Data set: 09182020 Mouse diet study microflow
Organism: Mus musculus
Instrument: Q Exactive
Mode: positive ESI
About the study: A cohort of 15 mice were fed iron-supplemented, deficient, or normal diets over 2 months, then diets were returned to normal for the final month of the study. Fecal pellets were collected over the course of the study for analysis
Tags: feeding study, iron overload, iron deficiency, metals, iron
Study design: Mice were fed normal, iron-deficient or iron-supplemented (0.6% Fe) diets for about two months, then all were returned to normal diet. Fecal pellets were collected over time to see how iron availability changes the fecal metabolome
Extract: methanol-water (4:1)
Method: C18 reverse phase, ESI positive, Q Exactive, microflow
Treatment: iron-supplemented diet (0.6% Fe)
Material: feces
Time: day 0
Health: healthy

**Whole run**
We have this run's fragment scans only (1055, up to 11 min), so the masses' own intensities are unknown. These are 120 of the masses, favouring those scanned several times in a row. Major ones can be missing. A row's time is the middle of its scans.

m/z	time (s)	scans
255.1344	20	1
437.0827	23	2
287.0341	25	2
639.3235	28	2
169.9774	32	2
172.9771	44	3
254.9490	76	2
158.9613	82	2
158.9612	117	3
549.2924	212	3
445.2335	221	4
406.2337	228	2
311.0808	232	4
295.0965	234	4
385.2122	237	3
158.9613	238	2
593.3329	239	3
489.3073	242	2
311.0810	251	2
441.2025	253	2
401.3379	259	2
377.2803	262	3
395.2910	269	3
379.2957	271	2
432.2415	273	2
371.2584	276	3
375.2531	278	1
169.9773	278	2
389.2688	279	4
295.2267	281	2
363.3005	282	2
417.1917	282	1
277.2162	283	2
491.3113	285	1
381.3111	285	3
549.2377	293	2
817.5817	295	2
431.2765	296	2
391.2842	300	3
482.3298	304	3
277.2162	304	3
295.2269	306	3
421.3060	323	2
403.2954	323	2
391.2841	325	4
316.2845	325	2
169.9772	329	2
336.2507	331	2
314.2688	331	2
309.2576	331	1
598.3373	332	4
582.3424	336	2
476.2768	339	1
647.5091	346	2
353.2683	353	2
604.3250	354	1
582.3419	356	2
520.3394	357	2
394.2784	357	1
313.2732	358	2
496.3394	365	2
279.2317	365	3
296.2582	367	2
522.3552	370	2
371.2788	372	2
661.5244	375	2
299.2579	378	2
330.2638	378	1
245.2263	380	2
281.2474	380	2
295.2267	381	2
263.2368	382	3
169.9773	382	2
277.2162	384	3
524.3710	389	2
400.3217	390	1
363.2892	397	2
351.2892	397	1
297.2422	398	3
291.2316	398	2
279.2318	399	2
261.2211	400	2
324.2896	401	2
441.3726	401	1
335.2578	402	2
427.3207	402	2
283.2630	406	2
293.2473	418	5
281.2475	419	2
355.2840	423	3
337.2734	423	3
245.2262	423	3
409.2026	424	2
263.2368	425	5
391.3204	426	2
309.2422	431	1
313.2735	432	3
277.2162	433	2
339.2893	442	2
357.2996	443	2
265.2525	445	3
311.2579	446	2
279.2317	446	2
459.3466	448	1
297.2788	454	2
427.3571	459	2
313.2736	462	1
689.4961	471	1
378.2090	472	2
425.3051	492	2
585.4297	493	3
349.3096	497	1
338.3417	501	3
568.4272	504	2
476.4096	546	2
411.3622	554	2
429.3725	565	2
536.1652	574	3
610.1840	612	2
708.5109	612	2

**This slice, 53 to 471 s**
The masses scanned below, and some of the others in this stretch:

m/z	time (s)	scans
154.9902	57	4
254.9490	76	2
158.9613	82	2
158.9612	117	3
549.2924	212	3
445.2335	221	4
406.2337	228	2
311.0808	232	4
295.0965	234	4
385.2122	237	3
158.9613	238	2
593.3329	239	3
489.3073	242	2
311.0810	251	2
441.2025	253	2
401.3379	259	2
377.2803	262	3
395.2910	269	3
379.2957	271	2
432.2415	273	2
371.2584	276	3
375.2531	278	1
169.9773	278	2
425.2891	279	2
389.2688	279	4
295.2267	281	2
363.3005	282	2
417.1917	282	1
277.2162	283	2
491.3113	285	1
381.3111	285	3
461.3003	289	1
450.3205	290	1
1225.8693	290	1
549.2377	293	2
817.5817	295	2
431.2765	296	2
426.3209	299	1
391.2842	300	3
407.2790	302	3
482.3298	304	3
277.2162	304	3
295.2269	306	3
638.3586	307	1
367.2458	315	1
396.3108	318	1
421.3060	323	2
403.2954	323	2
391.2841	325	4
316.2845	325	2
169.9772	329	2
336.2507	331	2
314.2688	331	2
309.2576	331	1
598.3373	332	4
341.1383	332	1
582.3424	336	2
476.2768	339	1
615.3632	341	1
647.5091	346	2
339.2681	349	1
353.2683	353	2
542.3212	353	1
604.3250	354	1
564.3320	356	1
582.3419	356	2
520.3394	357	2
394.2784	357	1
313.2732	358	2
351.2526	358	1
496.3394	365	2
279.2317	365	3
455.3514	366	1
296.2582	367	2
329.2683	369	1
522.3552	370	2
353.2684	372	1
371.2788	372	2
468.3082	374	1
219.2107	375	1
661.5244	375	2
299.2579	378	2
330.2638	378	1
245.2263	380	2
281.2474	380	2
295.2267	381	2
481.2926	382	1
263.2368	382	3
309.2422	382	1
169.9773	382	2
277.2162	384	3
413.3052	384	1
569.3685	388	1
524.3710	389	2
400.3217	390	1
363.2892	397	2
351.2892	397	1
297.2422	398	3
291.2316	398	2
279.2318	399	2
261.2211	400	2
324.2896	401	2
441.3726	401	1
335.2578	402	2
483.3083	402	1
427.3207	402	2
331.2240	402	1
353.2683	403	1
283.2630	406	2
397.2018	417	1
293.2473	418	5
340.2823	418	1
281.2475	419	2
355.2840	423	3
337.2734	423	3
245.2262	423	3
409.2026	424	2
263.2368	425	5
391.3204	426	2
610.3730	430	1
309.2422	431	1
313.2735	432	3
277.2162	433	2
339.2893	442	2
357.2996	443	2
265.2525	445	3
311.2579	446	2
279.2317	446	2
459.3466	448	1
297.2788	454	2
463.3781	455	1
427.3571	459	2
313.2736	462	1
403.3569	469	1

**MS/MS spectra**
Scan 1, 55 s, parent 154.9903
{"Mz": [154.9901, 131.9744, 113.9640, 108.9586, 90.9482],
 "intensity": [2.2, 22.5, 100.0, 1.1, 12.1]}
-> Reads as inorganic or metal-containing ion. (p = 0.80)

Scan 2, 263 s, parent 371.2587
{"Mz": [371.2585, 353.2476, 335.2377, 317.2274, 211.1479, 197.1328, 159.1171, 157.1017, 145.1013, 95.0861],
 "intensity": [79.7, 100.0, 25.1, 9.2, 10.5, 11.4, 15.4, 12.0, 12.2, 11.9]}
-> Ion formula C24H35O3+; adduct and structure open. (p = 1.00). Class: Steroids and steroid derivatives.
Peaks: m/z 95.0861 C7H11+ | m/z 145.1013 C11H13+ | m/z 157.1017 C12H13+ | m/z 159.1171 C12H15+ | m/z 197.1328 C15H17+ | m/z 211.1479 C16H19+ | m/z 317.2274 C24H29+ | m/z 335.2377 C24H31O+ | m/z 353.2476 C24H33O2+ | m/z 371.2585 C24H35O3+ precursor

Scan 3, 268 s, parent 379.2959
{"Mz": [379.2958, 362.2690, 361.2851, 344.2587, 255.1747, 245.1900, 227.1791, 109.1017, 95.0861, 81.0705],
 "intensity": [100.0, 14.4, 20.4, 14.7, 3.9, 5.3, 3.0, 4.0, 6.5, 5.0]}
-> Likely formula C22H38N2O3 ([M+H]+, ion C22H39N2O3+). (p = 0.82).
Peaks: m/z 81.0705 C6H9+ | m/z 95.0861 C7H11+ | m/z 109.1017 C8H13+ | m/z 245.1900 C17H25O+ | m/z 344.2587 C22H34NO2+ | m/z 361.2851 C22H37N2O2+ | m/z 362.2690 C22H36NO3+ | m/z 379.2958 C22H39N2O3+ precursor

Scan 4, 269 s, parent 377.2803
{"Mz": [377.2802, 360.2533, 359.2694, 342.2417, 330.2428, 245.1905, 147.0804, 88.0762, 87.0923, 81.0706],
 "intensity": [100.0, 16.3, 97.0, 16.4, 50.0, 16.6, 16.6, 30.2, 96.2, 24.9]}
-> Best ion formula, uncertain: C22H37N2O3+. (p = 0.54).
Peaks: m/z 81.0706 C6H9+ | m/z 87.0923 C4H11N2+ | m/z 88.0762 C4H10NO+ | m/z 147.0804 C10H11O+ | m/z 245.1905 C17H25O+ | m/z 330.2428 C21H32NO2+ | m/z 359.2694 C22H35N2O2+ | m/z 360.2533 C22H34NO3+ | m/z 377.2802 C22H37N2O3+ precursor

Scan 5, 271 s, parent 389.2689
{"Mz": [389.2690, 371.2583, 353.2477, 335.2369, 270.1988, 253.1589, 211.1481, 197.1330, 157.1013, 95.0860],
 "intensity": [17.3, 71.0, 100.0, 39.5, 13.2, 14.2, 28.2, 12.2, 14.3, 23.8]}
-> Ion formula C24H37O4+; adduct and structure open. (p = 1.00).
Peaks: m/z 95.0860 C7H11+ | m/z 157.1013 C12H13+ | m/z 197.1330 C15H17+ | m/z 211.1481 C16H19+ | m/z 270.1988 C19H26O+• | m/z 335.2369 C24H31O+ | m/z 353.2477 C24H33O2+ | m/z 371.2583 C24H35O3+ | m/z 389.2690 C24H37O4+ precursor

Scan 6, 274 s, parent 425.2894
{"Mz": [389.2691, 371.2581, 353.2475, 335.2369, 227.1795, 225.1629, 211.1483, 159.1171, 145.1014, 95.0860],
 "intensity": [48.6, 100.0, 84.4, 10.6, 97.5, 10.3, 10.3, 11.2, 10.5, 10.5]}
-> Ion formula C24H41O6+; adduct and structure open. (p = 1.00). Class: Steroids and steroid derivatives.
Peaks: m/z 95.0860 C7H11+ | m/z 145.1014 C11H13+ | m/z 159.1171 C12H15+ | m/z 211.1483 C16H19+ | m/z 227.1795 C17H23+ | m/z 335.2369 C24H31O+ | m/z 353.2475 C24H33O2+ | m/z 371.2581 C24H35O3+ | m/z 389.2691 C24H37O4+

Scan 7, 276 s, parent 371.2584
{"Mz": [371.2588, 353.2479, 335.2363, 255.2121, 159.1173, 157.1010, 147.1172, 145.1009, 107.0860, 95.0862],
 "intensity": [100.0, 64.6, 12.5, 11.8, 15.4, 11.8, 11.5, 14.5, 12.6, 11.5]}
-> Ion formula C24H35O3+; adduct and structure open. (p = 1.00). Class: Steroids and steroid derivatives. May be an in-source fragment.
Peaks: m/z 95.0862 C7H11+ | m/z 107.0860 C8H11+ | m/z 145.1009 C11H13+ | m/z 147.1172 C11H15+ | m/z 157.1010 C12H13+ | m/z 159.1173 C12H15+ | m/z 255.2121 C19H27+ | m/z 353.2479 C24H33O2+ | m/z 371.2588 C24H35O3+ precursor

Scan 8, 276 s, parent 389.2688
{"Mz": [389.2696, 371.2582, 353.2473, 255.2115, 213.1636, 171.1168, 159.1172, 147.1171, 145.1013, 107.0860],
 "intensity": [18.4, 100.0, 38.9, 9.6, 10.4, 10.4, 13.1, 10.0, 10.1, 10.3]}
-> Ion formula C24H37O4+; adduct and structure open. (p = 1.00).
Peaks: m/z 107.0860 C8H11+ | m/z 145.1013 C11H13+ | m/z 147.1171 C11H15+ | m/z 159.1172 C12H15+ | m/z 171.1168 C13H15+ | m/z 213.1636 C16H21+ | m/z 255.2115 C19H27+ | m/z 353.2473 C24H33O2+ | m/z 371.2582 C24H35O3+ | m/z 389.2696 C24H37O4+ precursor

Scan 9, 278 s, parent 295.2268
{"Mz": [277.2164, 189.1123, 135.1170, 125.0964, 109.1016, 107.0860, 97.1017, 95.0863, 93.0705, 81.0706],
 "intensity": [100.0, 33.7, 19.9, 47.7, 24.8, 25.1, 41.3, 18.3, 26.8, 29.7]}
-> Ion formula C18H31O3+; adduct and structure open. (p = 1.00).
Peaks: m/z 81.0706 C6H9+ | m/z 93.0705 C7H9+ | m/z 95.0863 C7H11+ | m/z 97.1017 C7H13+ | m/z 107.0860 C8H11+ | m/z 109.1016 C8H13+ | m/z 125.0964 C8H13O+ | m/z 277.2164 C18H29O2+

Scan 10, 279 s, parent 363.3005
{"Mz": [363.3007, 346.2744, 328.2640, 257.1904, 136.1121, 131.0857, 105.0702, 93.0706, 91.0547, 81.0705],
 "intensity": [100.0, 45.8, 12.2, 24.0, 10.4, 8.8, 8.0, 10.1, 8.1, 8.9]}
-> Best ion formula, uncertain: C22H39N2O2+. (p = 0.89).
Peaks: m/z 81.0705 C6H9+ | m/z 91.0547 C7H7+ | m/z 93.0706 C7H9+ | m/z 105.0702 C8H9+ | m/z 131.0857 C10H11+ | m/z 136.1121 C9H14N+ | m/z 328.2640 C22H34NO+ | m/z 346.2744 C22H36NO2+ | m/z 363.3007 C22H39N2O2+ precursor

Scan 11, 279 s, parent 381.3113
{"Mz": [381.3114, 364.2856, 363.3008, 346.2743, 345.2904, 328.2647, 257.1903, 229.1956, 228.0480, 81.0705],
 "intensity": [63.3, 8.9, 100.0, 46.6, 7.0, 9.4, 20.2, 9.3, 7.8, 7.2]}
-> Likely formula C22H40N2O3 ([M+H]+, ion C22H41N2O3+). (p = 0.83).
Peaks: m/z 81.0705 C6H9+ | m/z 328.2647 C22H34NO+ | m/z 345.2904 C22H37N2O+ | m/z 346.2743 C22H36NO2+ | m/z 363.3008 C22H39N2O2+ | m/z 364.2856 C22H38NO3+ | m/z 381.3114 C22H41N2O3+ precursor
Possible structures for C22H40N2O3 [M+H]+ (probability): 0.13 CCCCCC(O)C=CC1CCC(=O)C1CCCCC(=O)NCCCCN (in silico) | 0.87 something else

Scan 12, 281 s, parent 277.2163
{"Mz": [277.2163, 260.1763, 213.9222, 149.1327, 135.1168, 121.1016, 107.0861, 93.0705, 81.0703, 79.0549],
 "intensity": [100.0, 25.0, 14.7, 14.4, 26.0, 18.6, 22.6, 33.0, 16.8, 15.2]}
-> Ion formula C18H29O2+; adduct and structure open. (p = 1.00).
Peaks: m/z 79.0549 C6H7+ | m/z 81.0703 C6H9+ | m/z 93.0705 C7H9+ | m/z 107.0861 C8H11+ | m/z 149.1327 C11H17+ | m/z 277.2163 C18H29O2+ precursor

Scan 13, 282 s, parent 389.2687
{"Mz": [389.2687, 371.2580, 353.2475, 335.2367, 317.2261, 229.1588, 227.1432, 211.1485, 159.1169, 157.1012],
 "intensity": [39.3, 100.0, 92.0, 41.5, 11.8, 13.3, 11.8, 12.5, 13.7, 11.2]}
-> Ion formula C24H37O4+; adduct and structure open. (p = 1.00). Class: Steroids and steroid derivatives.
Peaks: m/z 157.1012 C12H13+ | m/z 159.1169 C12H15+ | m/z 211.1485 C16H19+ | m/z 227.1432 C16H19O+ | m/z 229.1588 C16H21O+ | m/z 317.2261 C24H29+ | m/z 335.2367 C24H31O+ | m/z 353.2475 C24H33O2+ | m/z 371.2580 C24H35O3+ | m/z 389.2687 C24H37O4+ precursor

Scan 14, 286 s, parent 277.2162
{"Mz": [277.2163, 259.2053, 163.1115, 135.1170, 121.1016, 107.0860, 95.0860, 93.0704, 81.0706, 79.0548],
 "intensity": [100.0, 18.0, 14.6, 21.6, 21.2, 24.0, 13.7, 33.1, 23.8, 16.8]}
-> Ion formula C18H29O2+; adduct and structure open. (p = 1.00).
Peaks: m/z 79.0548 C6H7+ | m/z 81.0706 C6H9+ | m/z 93.0704 C7H9+ | m/z 95.0860 C7H11+ | m/z 107.0860 C8H11+ | m/z 163.1115 C11H15O+ | m/z 259.2053 C18H27O+ | m/z 277.2163 C18H29O2+ precursor

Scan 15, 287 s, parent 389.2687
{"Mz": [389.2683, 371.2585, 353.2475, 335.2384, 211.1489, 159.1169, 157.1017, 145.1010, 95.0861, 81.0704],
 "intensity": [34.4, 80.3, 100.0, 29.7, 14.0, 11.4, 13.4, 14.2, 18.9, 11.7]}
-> Ion formula C24H37O4+; adduct and structure open. (p = 1.00).
Peaks: m/z 81.0704 C6H9+ | m/z 95.0861 C7H11+ | m/z 145.1010 C11H13+ | m/z 157.1017 C12H13+ | m/z 159.1169 C12H15+ | m/z 211.1489 C16H19+ | m/z 335.2384 C24H31O+ | m/z 353.2475 C24H33O2+ | m/z 371.2585 C24H35O3+ | m/z 389.2683 C24H37O4+ precursor

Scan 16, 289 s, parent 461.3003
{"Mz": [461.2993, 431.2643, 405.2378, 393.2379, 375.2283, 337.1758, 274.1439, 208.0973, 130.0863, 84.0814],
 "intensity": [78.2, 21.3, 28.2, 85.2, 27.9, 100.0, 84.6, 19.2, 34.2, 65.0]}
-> Precursor loses C4H8 to 405.2378, C5H8 to 393.2379. By mass alone: 130.0863 C6H12NO2+, 84.0814 C5H10N+. Possible markers: 84.0814 (lysine or pipecolate immonium).

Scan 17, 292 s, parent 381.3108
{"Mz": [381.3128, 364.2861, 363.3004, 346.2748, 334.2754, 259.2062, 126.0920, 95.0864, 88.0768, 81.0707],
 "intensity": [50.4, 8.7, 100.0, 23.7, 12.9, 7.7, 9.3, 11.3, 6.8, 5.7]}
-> Ion formula C22H41N2O3+; adduct and structure open. (p = 0.98).
Peaks: m/z 81.0707 C6H9+ | m/z 88.0768 C4H10NO+ | m/z 95.0864 C7H11+ | m/z 126.0920 C7H12NO+ | m/z 334.2754 C21H36NO2+ | m/z 346.2748 C22H36NO2+ | m/z 363.3004 C22H39N2O2+ | m/z 364.2861 C22H38NO3+ | m/z 381.3128 C22H41N2O3+ precursor

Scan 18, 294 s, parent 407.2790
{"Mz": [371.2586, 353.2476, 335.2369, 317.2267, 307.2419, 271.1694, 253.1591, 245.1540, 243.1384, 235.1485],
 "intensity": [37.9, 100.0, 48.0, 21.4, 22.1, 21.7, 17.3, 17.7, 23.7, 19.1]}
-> C24H38O5, seen as [M+H]+. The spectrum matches 3-alpha-7-beta-12-keto, CC(CCC(=O)O)C1CCC2C3C(O)CC4CC(O)CCC4(C)C3CC(=O)C12C (MSI level 2).
Peaks: m/z 245.1540 C16H21O2+ | m/z 307.2419 C23H31+ | m/z 317.2267 C24H29+ | m/z 335.2369 C24H31O+ | m/z 353.2476 C24H33O2+ | m/z 371.2586 C24H35O3+

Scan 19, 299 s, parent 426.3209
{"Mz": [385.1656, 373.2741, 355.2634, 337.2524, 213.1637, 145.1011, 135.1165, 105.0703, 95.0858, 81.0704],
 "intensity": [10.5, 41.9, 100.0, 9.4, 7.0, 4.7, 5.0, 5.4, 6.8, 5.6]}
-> Likely Muricholic acid, CC(CCC(=O)O)C1CCC2C3C(O)C(O)C4CC(O)CCC4(C)C3CCC12C (C24H40O5, [M+NH4]+). (p = 0.70). Class: Steroids and steroid derivatives.
Peaks: m/z 81.0704 C6H9+ | m/z 95.0858 C7H11+ | m/z 105.0703 C8H9+ | m/z 145.1011 C11H13+ | m/z 213.1637 C16H21+ | m/z 337.2524 C24H33O+ | m/z 355.2634 C24H35O2+ | m/z 373.2741 C24H37O3+
Possible structures for C24H40O5 [M+NH4]+ (probability): 0.70 Muricholic acid, CC(CCC(=O)O)C1CCC2C3C(O)C(O)C4CC(O)CCC4(C)C3CCC12C | 0.05 CC(CCC(=O)O)C1CCC2C3C(O)CC4CC(O)CCC4(C)C3C(O)CC12C | 0.25 something else

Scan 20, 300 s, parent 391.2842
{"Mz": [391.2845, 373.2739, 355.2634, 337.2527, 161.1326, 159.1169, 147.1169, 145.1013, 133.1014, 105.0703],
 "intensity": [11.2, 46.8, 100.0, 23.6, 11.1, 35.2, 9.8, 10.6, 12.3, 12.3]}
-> Elutes with scan 19, and the two masses fit one molecule, C24H40O5, as [M+NH4]+ there and [M+H-H2O]+ here. The ion is then C24H39O4+.
Peaks: m/z 105.0703 C8H9+ | m/z 133.1014 C10H13+ | m/z 145.1013 C11H13+ | m/z 147.1169 C11H15+ | m/z 159.1169 C12H15+ | m/z 161.1326 C12H17+ | m/z 337.2527 C24H33O+ | m/z 355.2634 C24H35O2+ | m/z 373.2739 C24H37O3+ | m/z 391.2845 C24H39O4+ precursor
Possible structures for C24H38O4 [M+H]+ (probability): 0.09 CC(CCC(=O)O)C1CCC2C3CC(=O)C4CC(O)CCC4(C)C3CCC12C | 0.05 3beta,7beta-Dihydroxychol-5-en-24-oic Acid, CC(CCC(=O)O)C1CCC2C3C(O)C=C4CC(O)CCC4(C)C3CCC12C | 0.86 something else

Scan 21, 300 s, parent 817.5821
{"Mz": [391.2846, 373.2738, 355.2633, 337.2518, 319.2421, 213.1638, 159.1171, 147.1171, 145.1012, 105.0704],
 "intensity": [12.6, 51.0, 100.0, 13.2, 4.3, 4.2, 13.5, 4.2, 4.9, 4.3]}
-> Comes out with scan 19, and together they fit one molecule, C24H40O5, as [M+NH4]+ there and [2M+H]+ here. That would make the ion C48H81O10+.
Peaks: m/z 105.0704 C8H9+ | m/z 145.1012 C11H13+ | m/z 147.1171 C11H15+ | m/z 159.1171 C12H15+ | m/z 213.1638 C16H21+ | m/z 319.2421 C24H31+ | m/z 355.2633 C24H35O2+ | m/z 373.2738 C24H37O3+ | m/z 391.2846 C24H39O4+

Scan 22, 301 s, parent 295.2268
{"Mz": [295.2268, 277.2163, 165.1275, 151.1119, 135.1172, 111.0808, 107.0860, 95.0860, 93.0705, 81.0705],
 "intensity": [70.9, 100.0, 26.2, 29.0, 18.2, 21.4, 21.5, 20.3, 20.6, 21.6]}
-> Ion formula C18H31O3+; adduct and structure open. (p = 1.00).
Peaks: m/z 81.0705 C6H9+ | m/z 93.0705 C7H9+ | m/z 95.0860 C7H11+ | m/z 107.0860 C8H11+ | m/z 111.0808 C7H11O+ | m/z 151.1119 C10H15O+ | m/z 165.1275 C11H17O+ | m/z 277.2163 C18H29O2+ | m/z 295.2268 C18H31O3+ precursor

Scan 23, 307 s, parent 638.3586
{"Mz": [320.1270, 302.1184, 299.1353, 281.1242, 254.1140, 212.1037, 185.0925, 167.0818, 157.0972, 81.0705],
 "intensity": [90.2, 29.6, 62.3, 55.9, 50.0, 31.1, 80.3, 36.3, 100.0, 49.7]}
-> By mass alone: 167.0818 C8H11N2O2+, 157.0972 C7H13N2O2+, 81.0705 C6H9+.

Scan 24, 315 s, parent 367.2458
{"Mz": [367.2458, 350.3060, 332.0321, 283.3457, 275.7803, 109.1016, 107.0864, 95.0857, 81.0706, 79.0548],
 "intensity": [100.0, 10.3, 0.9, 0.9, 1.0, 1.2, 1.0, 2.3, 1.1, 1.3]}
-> By mass alone: 109.1016 C8H13+, 95.0857 C7H11+, 81.0706 C6H9+, 79.0548 C6H7+.

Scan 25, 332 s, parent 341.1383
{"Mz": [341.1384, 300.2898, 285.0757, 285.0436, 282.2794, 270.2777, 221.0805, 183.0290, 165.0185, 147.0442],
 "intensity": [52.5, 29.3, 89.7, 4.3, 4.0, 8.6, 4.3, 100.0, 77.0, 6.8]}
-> [M+H]+ of C20H20O5; probably 6-Prenylnaringenin, CC(C)=CCc1c(O)cc2c(c1O)C(=O)CC(c1ccc(O)cc1)O2 or a near isomer. (p = 0.88). Class: Flavonoids.
Peaks: m/z 147.0442 C9H7O2+ | m/z 165.0185 C8H5O4+ | m/z 183.0290 C8H7O5+ | m/z 221.0805 C12H13O4+ | m/z 285.0757 C16H13O5+ | m/z 341.1384 C20H21O5+ precursor

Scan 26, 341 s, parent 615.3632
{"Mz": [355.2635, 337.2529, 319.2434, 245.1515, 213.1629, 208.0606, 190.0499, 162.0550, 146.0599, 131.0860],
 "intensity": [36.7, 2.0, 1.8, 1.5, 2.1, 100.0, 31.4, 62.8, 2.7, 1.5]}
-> Best ion formula, uncertain: C34H51N2O8+. (p = 0.65). Class: Steroids and steroid derivatives.
Peaks: m/z 162.0550 C9H8NO2+ | m/z 190.0499 C10H8NO3+ | m/z 208.0606 C10H10NO4+ | m/z 355.2635 C24H35O2+

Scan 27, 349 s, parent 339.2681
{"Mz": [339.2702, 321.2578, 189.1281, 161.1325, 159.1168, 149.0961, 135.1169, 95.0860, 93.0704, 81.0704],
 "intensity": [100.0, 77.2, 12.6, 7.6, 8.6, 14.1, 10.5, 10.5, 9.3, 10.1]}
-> Best ion formula, uncertain: C24H35O+. (p = 0.82).
Peaks: m/z 81.0704 C6H9+ | m/z 93.0704 C7H9+ | m/z 95.0860 C7H11+ | m/z 149.0961 C10H13O+ | m/z 159.1168 C12H15+ | m/z 161.1325 C12H17+ | m/z 189.1281 C13H17O+ | m/z 321.2578 C24H33+ | m/z 339.2702 C24H35O+ precursor

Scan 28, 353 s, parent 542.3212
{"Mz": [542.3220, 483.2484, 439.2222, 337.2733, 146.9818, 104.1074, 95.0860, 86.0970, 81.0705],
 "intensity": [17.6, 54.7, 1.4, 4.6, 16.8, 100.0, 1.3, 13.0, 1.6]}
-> Likely formula C26H50NO7P ([M+Na]+, ion C26H50NNaO7P+). (p = 0.99).
Peaks: m/z 86.0970 C5H12N+ | m/z 104.1074 C5H14NO+ | m/z 146.9818 C2H5NaO4P+ | m/z 337.2733 C19H38NaO3+ | m/z 483.2484 C23H41NaO7P+ | m/z 542.3220 C26H50NNaO7P+ precursor

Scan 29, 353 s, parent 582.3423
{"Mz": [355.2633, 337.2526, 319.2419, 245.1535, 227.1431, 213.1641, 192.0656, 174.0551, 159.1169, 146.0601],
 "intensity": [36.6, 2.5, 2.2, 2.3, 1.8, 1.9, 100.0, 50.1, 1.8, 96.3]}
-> Likely formula C34H47NO7 ([M+H]+, ion C34H48NO7+). (p = 0.97). Class: Steroids and steroid derivatives.
Peaks: m/z 146.0601 C9H8NO+ | m/z 174.0551 C10H8NO2+ | m/z 192.0656 C10H10NO3+ | m/z 355.2633 C24H35O2+
Possible structures for C34H47NO7 [M+H]+ (probability): 0.17 CC(CCC(=O)O)C1CCC2C3C(O)CC4CC(OC(=O)CC5C(=O)Nc6ccccc65)CCC4(C)C3CC(O)C12C (in silico) | 0.83 something else

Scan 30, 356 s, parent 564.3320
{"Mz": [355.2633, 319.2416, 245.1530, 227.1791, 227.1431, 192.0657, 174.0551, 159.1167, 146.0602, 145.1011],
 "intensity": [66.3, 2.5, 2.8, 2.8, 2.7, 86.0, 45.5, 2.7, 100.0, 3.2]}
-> Appears at about the same time as scan 29, and together they fit one molecule, C34H47NO7, as [M+H]+ there and [M+H-H2O]+ here. The ion is then C34H46NO6+.
Peaks: m/z 146.0602 C9H8NO+ | m/z 174.0551 C10H8NO2+ | m/z 192.0657 C10H10NO3+ | m/z 355.2633 C24H35O2+
Possible structures for C34H45NO6 [M+H]+ (probability): 0.14 CC(CCC(=O)O)C1CCC2C3C(=O)CC4CC(OC(=O)CC5C(=O)Nc6ccccc65)CCC4(C)C3CCC12C (in silico) | 0.05 CC(CCC(=O)O)C1CCC2C3CCC4CC(OC(=O)CC5C(=O)Nc6ccccc65)CCC4(C)C3CC(=O)C12C (in silico) | 0.81 something else

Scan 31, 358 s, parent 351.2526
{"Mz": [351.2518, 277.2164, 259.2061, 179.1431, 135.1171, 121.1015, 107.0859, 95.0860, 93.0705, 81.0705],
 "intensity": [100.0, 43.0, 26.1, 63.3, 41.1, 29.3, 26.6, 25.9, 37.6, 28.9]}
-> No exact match. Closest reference: FA 18:3;O ([M+H]+ 295.2268), shifted by +56.0262 (+C3H4O). Formula C21H34O4, [M+H]+. The formula is firmer than the structure.
Peaks: m/z 81.0705 C6H9+ | m/z 93.0705 C7H9+ | m/z 95.0860 C7H11+ | m/z 107.0859 C8H11+ | m/z 179.1431 C12H19O+ | m/z 277.2164 C18H29O2+ | m/z 351.2518 C21H35O4+ precursor

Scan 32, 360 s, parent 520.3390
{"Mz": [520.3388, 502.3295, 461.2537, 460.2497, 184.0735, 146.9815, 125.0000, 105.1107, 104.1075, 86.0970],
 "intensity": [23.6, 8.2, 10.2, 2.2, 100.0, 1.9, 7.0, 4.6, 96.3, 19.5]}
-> Comes out with scan 28, and the two masses fit one molecule, C26H50NO7P, as [M+Na]+ there and [M+H]+ here. Lipid: LPC 18:2 (C26H50NO7P, [M+H]+). The chain is known only by its carbons and double bonds.
Peaks: m/z 86.0970 C5H12N+ | m/z 104.1075 C5H14NO+ | m/z 125.0000 C2H6O4P+ | m/z 184.0735 C5H15NO4P+ | m/z 502.3295 C26H49NO6P+ | m/z 520.3388 C26H51NO7P+ precursor

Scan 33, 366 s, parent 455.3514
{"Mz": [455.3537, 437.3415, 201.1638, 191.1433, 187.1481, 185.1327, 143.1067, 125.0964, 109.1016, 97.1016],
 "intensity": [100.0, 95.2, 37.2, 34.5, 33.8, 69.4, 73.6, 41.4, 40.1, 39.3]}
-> Ion formula C30H47O3+; adduct and structure open. (p = 1.00).
Peaks: m/z 97.1016 C7H13+ | m/z 109.1016 C8H13+ | m/z 125.0964 C8H13O+ | m/z 143.1067 C8H15O2+ | m/z 185.1327 C14H17+ | m/z 187.1481 C14H19+ | m/z 191.1433 C13H19O+ | m/z 201.1638 C15H21+ | m/z 437.3415 C30H45O2+ | m/z 455.3537 C30H47O3+ precursor

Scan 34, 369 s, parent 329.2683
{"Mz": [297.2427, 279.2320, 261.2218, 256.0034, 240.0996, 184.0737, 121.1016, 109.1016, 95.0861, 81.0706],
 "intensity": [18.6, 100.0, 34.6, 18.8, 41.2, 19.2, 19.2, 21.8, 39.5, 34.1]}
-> Likely formula C19H36O4 ([M+H]+, ion C19H37O4+). (p = 0.85).
Peaks: m/z 81.0706 C6H9+ | m/z 95.0861 C7H11+ | m/z 109.1016 C8H13+ | m/z 261.2218 C18H29O+ | m/z 279.2320 C18H31O2+ | m/z 297.2427 C18H33O3+

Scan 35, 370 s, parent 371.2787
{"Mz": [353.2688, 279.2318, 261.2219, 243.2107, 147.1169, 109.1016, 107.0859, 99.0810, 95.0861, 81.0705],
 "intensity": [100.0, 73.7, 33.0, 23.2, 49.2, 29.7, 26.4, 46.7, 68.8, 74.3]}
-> Probably MG 18:2;O, C21H38O5, as [M+H]+. (p = 0.71).
Peaks: m/z 81.0705 C6H9+ | m/z 95.0861 C7H11+ | m/z 99.0810 C6H11O+ | m/z 107.0859 C8H11+ | m/z 109.1016 C8H13+ | m/z 147.1169 C11H15+ | m/z 243.2107 C18H27+ | m/z 261.2219 C18H29O+ | m/z 279.2318 C18H31O2+ | m/z 353.2688 C21H37O4+

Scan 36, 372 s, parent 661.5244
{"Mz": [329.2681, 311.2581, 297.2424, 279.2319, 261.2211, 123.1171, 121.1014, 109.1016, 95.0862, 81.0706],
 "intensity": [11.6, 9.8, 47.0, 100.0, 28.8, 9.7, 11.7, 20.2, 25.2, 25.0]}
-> Ranked ion formulas (unconfirmed): C37H73O9+ 0.88. Top candidate: [M+H]+ of C37H72O9. If C37H73O9+: fragments: 311.2581 C19H35O3+, 297.2424 C18H33O3+, 279.2319 C18H31O2+, 261.2211 C18H29O+, 123.1171 C9H15+, 109.1016 C8H13+, 95.0862 C7H11+, 81.0706 C6H9+.

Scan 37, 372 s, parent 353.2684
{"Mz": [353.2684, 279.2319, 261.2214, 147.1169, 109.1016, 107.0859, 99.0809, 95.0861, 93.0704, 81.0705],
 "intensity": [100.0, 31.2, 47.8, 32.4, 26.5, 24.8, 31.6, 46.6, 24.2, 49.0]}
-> Appears at about the same time as scan 35, and the two masses fit one molecule, C21H38O5, as [M+H]+ there and [M+H-H2O]+ here. The ion is then C21H37O4+.
Peaks: m/z 81.0705 C6H9+ | m/z 93.0704 C7H9+ | m/z 95.0861 C7H11+ | m/z 99.0809 C6H11O+ | m/z 107.0859 C8H11+ | m/z 109.1016 C8H13+ | m/z 147.1169 C11H15+ | m/z 261.2214 C18H29O+ | m/z 279.2319 C18H31O2+ | m/z 353.2684 C21H37O4+ precursor

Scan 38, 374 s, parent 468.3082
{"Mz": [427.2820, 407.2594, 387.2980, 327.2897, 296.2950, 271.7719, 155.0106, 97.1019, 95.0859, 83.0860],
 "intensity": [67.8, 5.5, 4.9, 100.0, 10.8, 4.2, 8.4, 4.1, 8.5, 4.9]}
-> Ion formula C22H47NO7P+; adduct and structure open. (p = 0.91).
Peaks: m/z 83.0860 C6H11+ | m/z 95.0859 C7H11+ | m/z 97.1019 C7H13+ | m/z 155.0106 C3H8O5P+ | m/z 296.2950 C19H38NO+ | m/z 327.2897 C20H39O3+ | m/z 427.2820 C20H44O7P+

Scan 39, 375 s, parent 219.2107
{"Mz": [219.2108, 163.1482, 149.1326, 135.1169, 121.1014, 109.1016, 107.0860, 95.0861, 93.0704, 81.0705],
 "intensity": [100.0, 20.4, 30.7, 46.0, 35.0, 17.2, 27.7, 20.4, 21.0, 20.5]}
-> Ion formula C16H27+; adduct and structure open. (p = 1.00).
Peaks: m/z 81.0705 C6H9+ | m/z 93.0704 C7H9+ | m/z 95.0861 C7H11+ | m/z 107.0860 C8H11+ | m/z 109.1016 C8H13+ | m/z 149.1326 C11H17+ | m/z 163.1482 C12H19+ | m/z 219.2108 C16H27+ precursor

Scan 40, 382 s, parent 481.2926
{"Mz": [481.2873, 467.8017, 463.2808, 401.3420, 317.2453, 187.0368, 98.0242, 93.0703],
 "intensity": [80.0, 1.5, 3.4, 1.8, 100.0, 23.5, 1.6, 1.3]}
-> No annotation.

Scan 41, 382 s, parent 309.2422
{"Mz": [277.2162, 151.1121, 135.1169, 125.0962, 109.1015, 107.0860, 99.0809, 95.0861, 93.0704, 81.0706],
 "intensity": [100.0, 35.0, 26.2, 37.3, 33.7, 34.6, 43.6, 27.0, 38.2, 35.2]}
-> Probably FA 18:3;O methyl ester, C19H32O3, as [M+H]+. (p = 0.73).
Peaks: m/z 81.0706 C6H9+ | m/z 93.0704 C7H9+ | m/z 95.0861 C7H11+ | m/z 99.0809 C6H11O+ | m/z 107.0860 C8H11+ | m/z 109.1015 C8H13+ | m/z 125.0962 C8H13O+ | m/z 151.1121 C10H15O+ | m/z 277.2162 C18H29O2+

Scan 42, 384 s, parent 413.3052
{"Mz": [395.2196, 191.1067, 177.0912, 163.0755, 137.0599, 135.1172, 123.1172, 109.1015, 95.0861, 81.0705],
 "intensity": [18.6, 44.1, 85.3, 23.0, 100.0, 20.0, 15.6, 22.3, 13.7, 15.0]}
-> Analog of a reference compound (CC(C)=CCCC(C)=CCCC(C)=CCC=C(C)CCc1cc(O)cc(O)c1O); mass difference +14.0157, +CH2. That gives C27H40O3 ([M+H]+). The formula is firmer than the structure.
Peaks: m/z 81.0705 C6H9+ | m/z 95.0861 C7H11+ | m/z 109.1015 C8H13+ | m/z 123.1172 C9H15+ | m/z 137.0599 C8H9O2+ | m/z 163.0755 C10H11O2+ | m/z 177.0912 C11H13O2+ | m/z 191.1067 C12H15O2+

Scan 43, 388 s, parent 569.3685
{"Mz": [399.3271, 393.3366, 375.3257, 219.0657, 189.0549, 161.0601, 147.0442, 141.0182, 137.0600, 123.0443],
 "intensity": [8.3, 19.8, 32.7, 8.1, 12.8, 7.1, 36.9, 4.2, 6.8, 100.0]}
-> Likely formula C31H52O9 ([M+H]+, ion C31H53O9+). (p = 0.97).
Peaks: m/z 123.0443 C7H7O2+ | m/z 137.0600 C8H9O2+ | m/z 141.0182 C6H5O4+ | m/z 147.0442 C9H7O2+ | m/z 161.0601 C10H9O2+ | m/z 189.0549 C11H9O3+ | m/z 219.0657 C12H11O4+ | m/z 375.3257 C25H43O2+ | m/z 393.3366 C25H45O3+ | m/z 399.3271 C27H43O2+

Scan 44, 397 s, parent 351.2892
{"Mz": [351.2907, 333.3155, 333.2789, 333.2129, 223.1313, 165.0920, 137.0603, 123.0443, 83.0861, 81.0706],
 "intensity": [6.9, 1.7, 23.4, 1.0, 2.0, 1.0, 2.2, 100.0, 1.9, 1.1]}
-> Likely formula C22H38O3 ([M+H]+, ion C22H39O3+). (p = 0.92).
Peaks: m/z 123.0443 C7H7O2+ | m/z 333.2789 C22H37O2+ | m/z 351.2907 C22H39O3+ precursor
Possible structures for C22H38O3 [M+H]+ (probability): 0.24 5-(15-hydroxyhexadecyl)benzene-1,3-diol, CC(O)CCCCCCCCCCCCCCc1cc(O)cc(O)c1 | 0.03 CCCCCCCCCCCCCCC(O)Cc1cc(O)cc(O)c1 (in silico) | 0.03 OCCCCCCCCCCCCCCCCc1cc(O)cc(O)c1 (in silico) | 0.70 something else

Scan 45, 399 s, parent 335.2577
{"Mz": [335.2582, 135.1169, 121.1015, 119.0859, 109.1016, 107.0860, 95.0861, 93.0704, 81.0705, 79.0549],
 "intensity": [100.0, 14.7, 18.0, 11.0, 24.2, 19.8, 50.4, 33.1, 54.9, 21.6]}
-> Ion formula C21H35O3+; adduct and structure open. (p = 1.00).
Peaks: m/z 79.0549 C6H7+ | m/z 81.0705 C6H9+ | m/z 93.0704 C7H9+ | m/z 95.0861 C7H11+ | m/z 107.0860 C8H11+ | m/z 109.1016 C8H13+ | m/z 119.0859 C9H11+ | m/z 335.2582 C21H35O3+ precursor

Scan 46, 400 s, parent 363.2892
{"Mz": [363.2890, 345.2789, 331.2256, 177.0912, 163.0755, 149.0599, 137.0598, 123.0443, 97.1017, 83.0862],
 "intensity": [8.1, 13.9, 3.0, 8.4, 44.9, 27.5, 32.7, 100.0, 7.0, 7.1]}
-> Ion formula C23H39O3+; adduct and structure open. (p = 0.99).
Peaks: m/z 83.0862 C6H11+ | m/z 97.1017 C7H13+ | m/z 123.0443 C7H7O2+ | m/z 137.0598 C8H9O2+ | m/z 149.0599 C9H9O2+ | m/z 163.0755 C10H11O2+ | m/z 177.0912 C11H13O2+ | m/z 345.2789 C23H37O2+ | m/z 363.2890 C23H39O3+ precursor

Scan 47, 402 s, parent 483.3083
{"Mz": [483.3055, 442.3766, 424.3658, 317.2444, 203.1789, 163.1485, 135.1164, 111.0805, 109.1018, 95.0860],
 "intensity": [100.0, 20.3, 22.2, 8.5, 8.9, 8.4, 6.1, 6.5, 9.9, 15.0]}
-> By mass alone: 163.1485 C12H19+, 111.0805 C7H11O+, 109.1018 C8H13+, 95.0860 C7H11+.

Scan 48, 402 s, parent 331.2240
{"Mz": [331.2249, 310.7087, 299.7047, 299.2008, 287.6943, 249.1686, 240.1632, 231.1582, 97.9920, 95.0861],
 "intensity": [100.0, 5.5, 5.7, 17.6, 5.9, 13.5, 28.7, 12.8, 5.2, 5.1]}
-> By mass alone: 95.0861 C7H11+.

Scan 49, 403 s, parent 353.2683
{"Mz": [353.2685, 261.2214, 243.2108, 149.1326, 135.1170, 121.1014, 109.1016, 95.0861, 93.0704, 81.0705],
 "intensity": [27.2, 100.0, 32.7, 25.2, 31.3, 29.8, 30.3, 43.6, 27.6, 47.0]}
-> Tentatively the lipid MG 18:3 (C21H36O4, [M+H]+). (p = 0.57).
Peaks: m/z 81.0705 C6H9+ | m/z 93.0704 C7H9+ | m/z 95.0861 C7H11+ | m/z 109.1016 C8H13+ | m/z 149.1326 C11H17+ | m/z 243.2108 C18H27+ | m/z 261.2214 C18H29O+ | m/z 353.2685 C21H37O4+ precursor

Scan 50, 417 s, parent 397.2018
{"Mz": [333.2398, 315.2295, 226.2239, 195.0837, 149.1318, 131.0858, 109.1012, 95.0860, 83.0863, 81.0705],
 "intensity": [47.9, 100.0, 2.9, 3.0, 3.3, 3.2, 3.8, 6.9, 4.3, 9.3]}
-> By mass alone: 95.0860 C7H11+, 81.0705 C6H9+.

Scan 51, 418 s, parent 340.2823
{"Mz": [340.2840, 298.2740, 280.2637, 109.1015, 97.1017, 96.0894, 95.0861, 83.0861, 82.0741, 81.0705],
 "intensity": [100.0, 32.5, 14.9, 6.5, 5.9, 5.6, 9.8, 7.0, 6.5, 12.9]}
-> Ranked ion formulas (unconfirmed): C18H39NNaO3+ 0.09. By mass alone: 109.1015 C8H13+, 97.1017 C7H13+, 95.0861 C7H11+, 83.0861 C6H11+, 81.0705 C6H9+.

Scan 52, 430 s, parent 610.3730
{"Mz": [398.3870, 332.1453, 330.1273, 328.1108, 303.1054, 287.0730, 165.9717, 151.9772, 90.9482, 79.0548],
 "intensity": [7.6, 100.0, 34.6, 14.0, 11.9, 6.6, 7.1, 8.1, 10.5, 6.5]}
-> By mass alone: 79.0548 C6H7+.

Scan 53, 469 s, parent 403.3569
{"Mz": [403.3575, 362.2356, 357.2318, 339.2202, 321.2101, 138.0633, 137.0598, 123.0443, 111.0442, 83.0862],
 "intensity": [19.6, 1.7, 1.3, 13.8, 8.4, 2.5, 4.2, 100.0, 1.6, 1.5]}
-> Best ion formula, uncertain: C27H47O2+. Another ion of the same compound would help confirm this. (p = 0.85).
Peaks: m/z 123.0443 C7H7O2+ | m/z 137.0598 C8H9O2+ | m/z 403.3575 C27H47O2+ precursor

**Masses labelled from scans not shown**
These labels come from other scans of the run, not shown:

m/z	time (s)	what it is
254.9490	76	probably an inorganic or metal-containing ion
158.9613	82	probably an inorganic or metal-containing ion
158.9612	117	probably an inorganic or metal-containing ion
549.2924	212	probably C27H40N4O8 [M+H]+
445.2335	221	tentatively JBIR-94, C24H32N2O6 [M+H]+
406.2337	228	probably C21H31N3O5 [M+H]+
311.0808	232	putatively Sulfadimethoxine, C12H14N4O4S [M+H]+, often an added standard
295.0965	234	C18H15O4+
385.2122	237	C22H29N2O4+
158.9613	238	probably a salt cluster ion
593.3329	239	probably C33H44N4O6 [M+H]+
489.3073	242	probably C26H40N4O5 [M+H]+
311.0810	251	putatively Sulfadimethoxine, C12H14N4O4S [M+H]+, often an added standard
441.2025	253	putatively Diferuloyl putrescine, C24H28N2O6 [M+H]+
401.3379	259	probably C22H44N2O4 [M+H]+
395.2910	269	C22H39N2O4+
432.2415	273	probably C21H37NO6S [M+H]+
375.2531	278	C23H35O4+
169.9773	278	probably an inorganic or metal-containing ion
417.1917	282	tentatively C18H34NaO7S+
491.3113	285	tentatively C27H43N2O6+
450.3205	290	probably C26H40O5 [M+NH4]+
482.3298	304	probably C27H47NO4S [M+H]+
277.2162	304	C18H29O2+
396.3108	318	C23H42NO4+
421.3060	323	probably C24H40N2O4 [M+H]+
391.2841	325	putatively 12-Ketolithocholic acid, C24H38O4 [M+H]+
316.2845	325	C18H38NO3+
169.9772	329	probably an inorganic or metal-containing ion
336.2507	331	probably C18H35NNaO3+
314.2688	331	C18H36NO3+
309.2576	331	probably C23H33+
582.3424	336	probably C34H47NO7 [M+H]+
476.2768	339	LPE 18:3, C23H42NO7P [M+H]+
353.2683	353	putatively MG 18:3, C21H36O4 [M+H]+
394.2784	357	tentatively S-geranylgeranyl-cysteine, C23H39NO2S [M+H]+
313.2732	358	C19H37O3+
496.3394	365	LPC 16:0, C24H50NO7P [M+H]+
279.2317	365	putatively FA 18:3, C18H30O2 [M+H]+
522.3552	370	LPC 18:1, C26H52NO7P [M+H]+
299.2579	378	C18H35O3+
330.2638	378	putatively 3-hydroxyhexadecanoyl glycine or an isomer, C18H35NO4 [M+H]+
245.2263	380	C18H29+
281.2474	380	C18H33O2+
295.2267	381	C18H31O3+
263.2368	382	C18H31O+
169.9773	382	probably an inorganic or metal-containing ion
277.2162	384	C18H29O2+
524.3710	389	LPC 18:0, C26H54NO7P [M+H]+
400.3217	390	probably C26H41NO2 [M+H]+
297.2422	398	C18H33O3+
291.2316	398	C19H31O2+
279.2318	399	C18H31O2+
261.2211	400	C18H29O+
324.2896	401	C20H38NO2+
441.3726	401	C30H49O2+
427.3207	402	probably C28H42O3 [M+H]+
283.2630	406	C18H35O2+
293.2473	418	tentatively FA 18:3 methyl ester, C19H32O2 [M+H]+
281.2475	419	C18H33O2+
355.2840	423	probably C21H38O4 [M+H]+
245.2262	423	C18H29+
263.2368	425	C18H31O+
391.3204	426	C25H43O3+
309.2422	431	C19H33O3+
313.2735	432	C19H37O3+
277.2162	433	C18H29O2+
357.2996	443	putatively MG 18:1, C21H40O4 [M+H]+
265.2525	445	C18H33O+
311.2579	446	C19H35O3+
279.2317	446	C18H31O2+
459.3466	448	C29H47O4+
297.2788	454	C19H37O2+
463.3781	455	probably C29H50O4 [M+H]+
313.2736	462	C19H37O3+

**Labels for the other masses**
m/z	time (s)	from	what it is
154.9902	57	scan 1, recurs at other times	probably an inorganic or metal-containing ion (perhaps background, or a peak's tail)
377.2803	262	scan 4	tentatively C22H37N2O3+
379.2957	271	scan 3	probably C22H38N2O3 [M+H]+
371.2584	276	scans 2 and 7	C24H35O3+
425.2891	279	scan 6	C24H41O6+
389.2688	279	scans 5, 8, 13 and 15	C24H37O4+
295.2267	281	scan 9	C18H31O3+
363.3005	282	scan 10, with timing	probably [M+H-H2O]+ of the molecule that gives 381.3111 (C22H40N2O3)
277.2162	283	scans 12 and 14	C18H29O2+
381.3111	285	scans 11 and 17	probably C22H40N2O3 [M+H]+
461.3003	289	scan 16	unassigned
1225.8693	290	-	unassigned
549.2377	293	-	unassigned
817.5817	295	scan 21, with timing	probably [2M+H]+ of the molecule that gives 426.3209 (likely Muricholic acid)
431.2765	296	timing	probably [M+Na]+ of the molecule that gives 426.3209 (likely Muricholic acid)
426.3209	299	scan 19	likely Muricholic acid, C24H40O5 [M+NH4]+
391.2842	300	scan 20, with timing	probably [M+H-H2O]+ of the molecule that gives 426.3209 (likely Muricholic acid)
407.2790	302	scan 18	putatively 3-alpha-7-beta-12-keto, C24H38O5 [M+H]+
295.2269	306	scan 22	C18H31O3+
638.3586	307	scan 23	unassigned
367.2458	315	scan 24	unassigned
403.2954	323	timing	probably [M+H-H2O]+ of the molecule that gives 421.3060 (C24H40N2O4)
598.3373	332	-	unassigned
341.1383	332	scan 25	likely 6-Prenylnaringenin or an isomer, C20H20O5 [M+H]+
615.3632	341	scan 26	tentatively C34H51N2O8+
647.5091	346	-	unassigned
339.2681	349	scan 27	tentatively C24H35O+
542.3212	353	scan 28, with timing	probably [M+Na]+ of the molecule that gives 520.3394 (LPC 18:2)
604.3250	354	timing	probably [M+Na]+ of the molecule that gives 582.3419 (C34H47NO7)
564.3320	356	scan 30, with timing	probably [M+H-H2O]+ of the molecule that gives 582.3419 (C34H47NO7)
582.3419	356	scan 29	probably C34H47NO7 [M+H]+
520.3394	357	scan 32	LPC 18:2, C26H50NO7P [M+H]+
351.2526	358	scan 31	probably C21H34O4 [M+H]+
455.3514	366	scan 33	C30H47O3+
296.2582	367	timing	probably [M+NH4]+ of the molecule that gives 279.2317 (putatively FA 18:3)
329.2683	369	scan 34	probably C19H36O4 [M+H]+
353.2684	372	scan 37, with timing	probably [M+H-H2O]+ of the molecule that gives 371.2788 (likely MG 18:2;O)
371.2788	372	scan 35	likely MG 18:2;O, C21H38O5 [M+H]+
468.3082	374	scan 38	C22H47NO7P+
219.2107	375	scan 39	C16H27+
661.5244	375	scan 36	unassigned
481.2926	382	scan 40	unassigned
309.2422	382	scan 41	likely FA 18:3;O methyl ester, C19H32O3 [M+H]+
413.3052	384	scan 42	probably C27H40O3 [M+H]+
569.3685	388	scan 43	probably C31H52O9 [M+H]+
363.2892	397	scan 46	C23H39O3+
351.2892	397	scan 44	probably C22H38O3 [M+H]+
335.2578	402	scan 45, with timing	probably [M+H-H2O]+ of the molecule that gives 353.2683 (tentatively MG 18:3)
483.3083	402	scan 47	unassigned
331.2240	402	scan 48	unassigned
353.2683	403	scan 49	tentatively MG 18:3, C21H36O4 [M+H]+
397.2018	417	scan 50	unassigned
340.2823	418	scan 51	unassigned
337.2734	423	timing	probably [M+H-H2O]+ of the molecule that gives 355.2840 (C21H38O4)
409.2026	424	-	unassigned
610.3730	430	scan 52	unassigned
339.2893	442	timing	probably [M+H-H2O]+ of the molecule that gives 357.2996 (putatively MG 18:1)
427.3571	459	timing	probably [M+H-2H2O]+ of the molecule that gives 463.3781 (C29H50O4)
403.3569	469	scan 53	tentatively C27H47O2+

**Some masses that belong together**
- At 285 s, 2 masses probably come from one molecule, C22H40N2O3: 381.3111 [M+H]+ and 363.3005 [M+H-H2O]+.
- At 299 s, 4 masses probably come from one molecule, likely Muricholic acid (C24H40O5): 426.3209 [M+NH4]+, 431.2765 [M+Na]+, 391.2842 [M+H-H2O]+ and 817.5817 [2M+H]+.
- At 323 s, 2 masses probably come from one molecule, C24H40N2O4: 421.3060 [M+H]+ and 403.2954 [M+H-H2O]+.
- At 356 s, 3 masses probably come from one molecule, C34H47NO7: 582.3419 [M+H]+, 604.3250 [M+Na]+ and 564.3320 [M+H-H2O]+.
- At 357 s, 2 masses probably come from one molecule, LPC 18:2 (C26H50NO7P): 520.3394 [M+H]+ and 542.3212 [M+Na]+.
- At 365 s, 2 masses probably come from one molecule, putatively FA 18:3 (C18H30O2): 279.2317 [M+H]+ and 296.2582 [M+NH4]+.
- At 372 s, 2 masses probably come from one molecule, likely MG 18:2;O (C21H38O5): 371.2788 [M+H]+ and 353.2684 [M+H-H2O]+.
- At 403 s, 2 masses probably come from one molecule, tentatively MG 18:3 (C21H36O4): 353.2683 [M+H]+ and 335.2578 [M+H-H2O]+.
- At 423 s, 2 masses probably come from one molecule, C21H38O4: 355.2840 [M+H]+ and 337.2734 [M+H-H2O]+.
- At 443 s, 2 masses probably come from one molecule, putatively MG 18:1 (C21H40O4): 357.2996 [M+H]+ and 339.2893 [M+H-H2O]+.
- At 455 s, 2 masses probably come from one molecule, C29H50O4: 463.3781 [M+H]+ and 427.3571 [M+H-2H2O]+.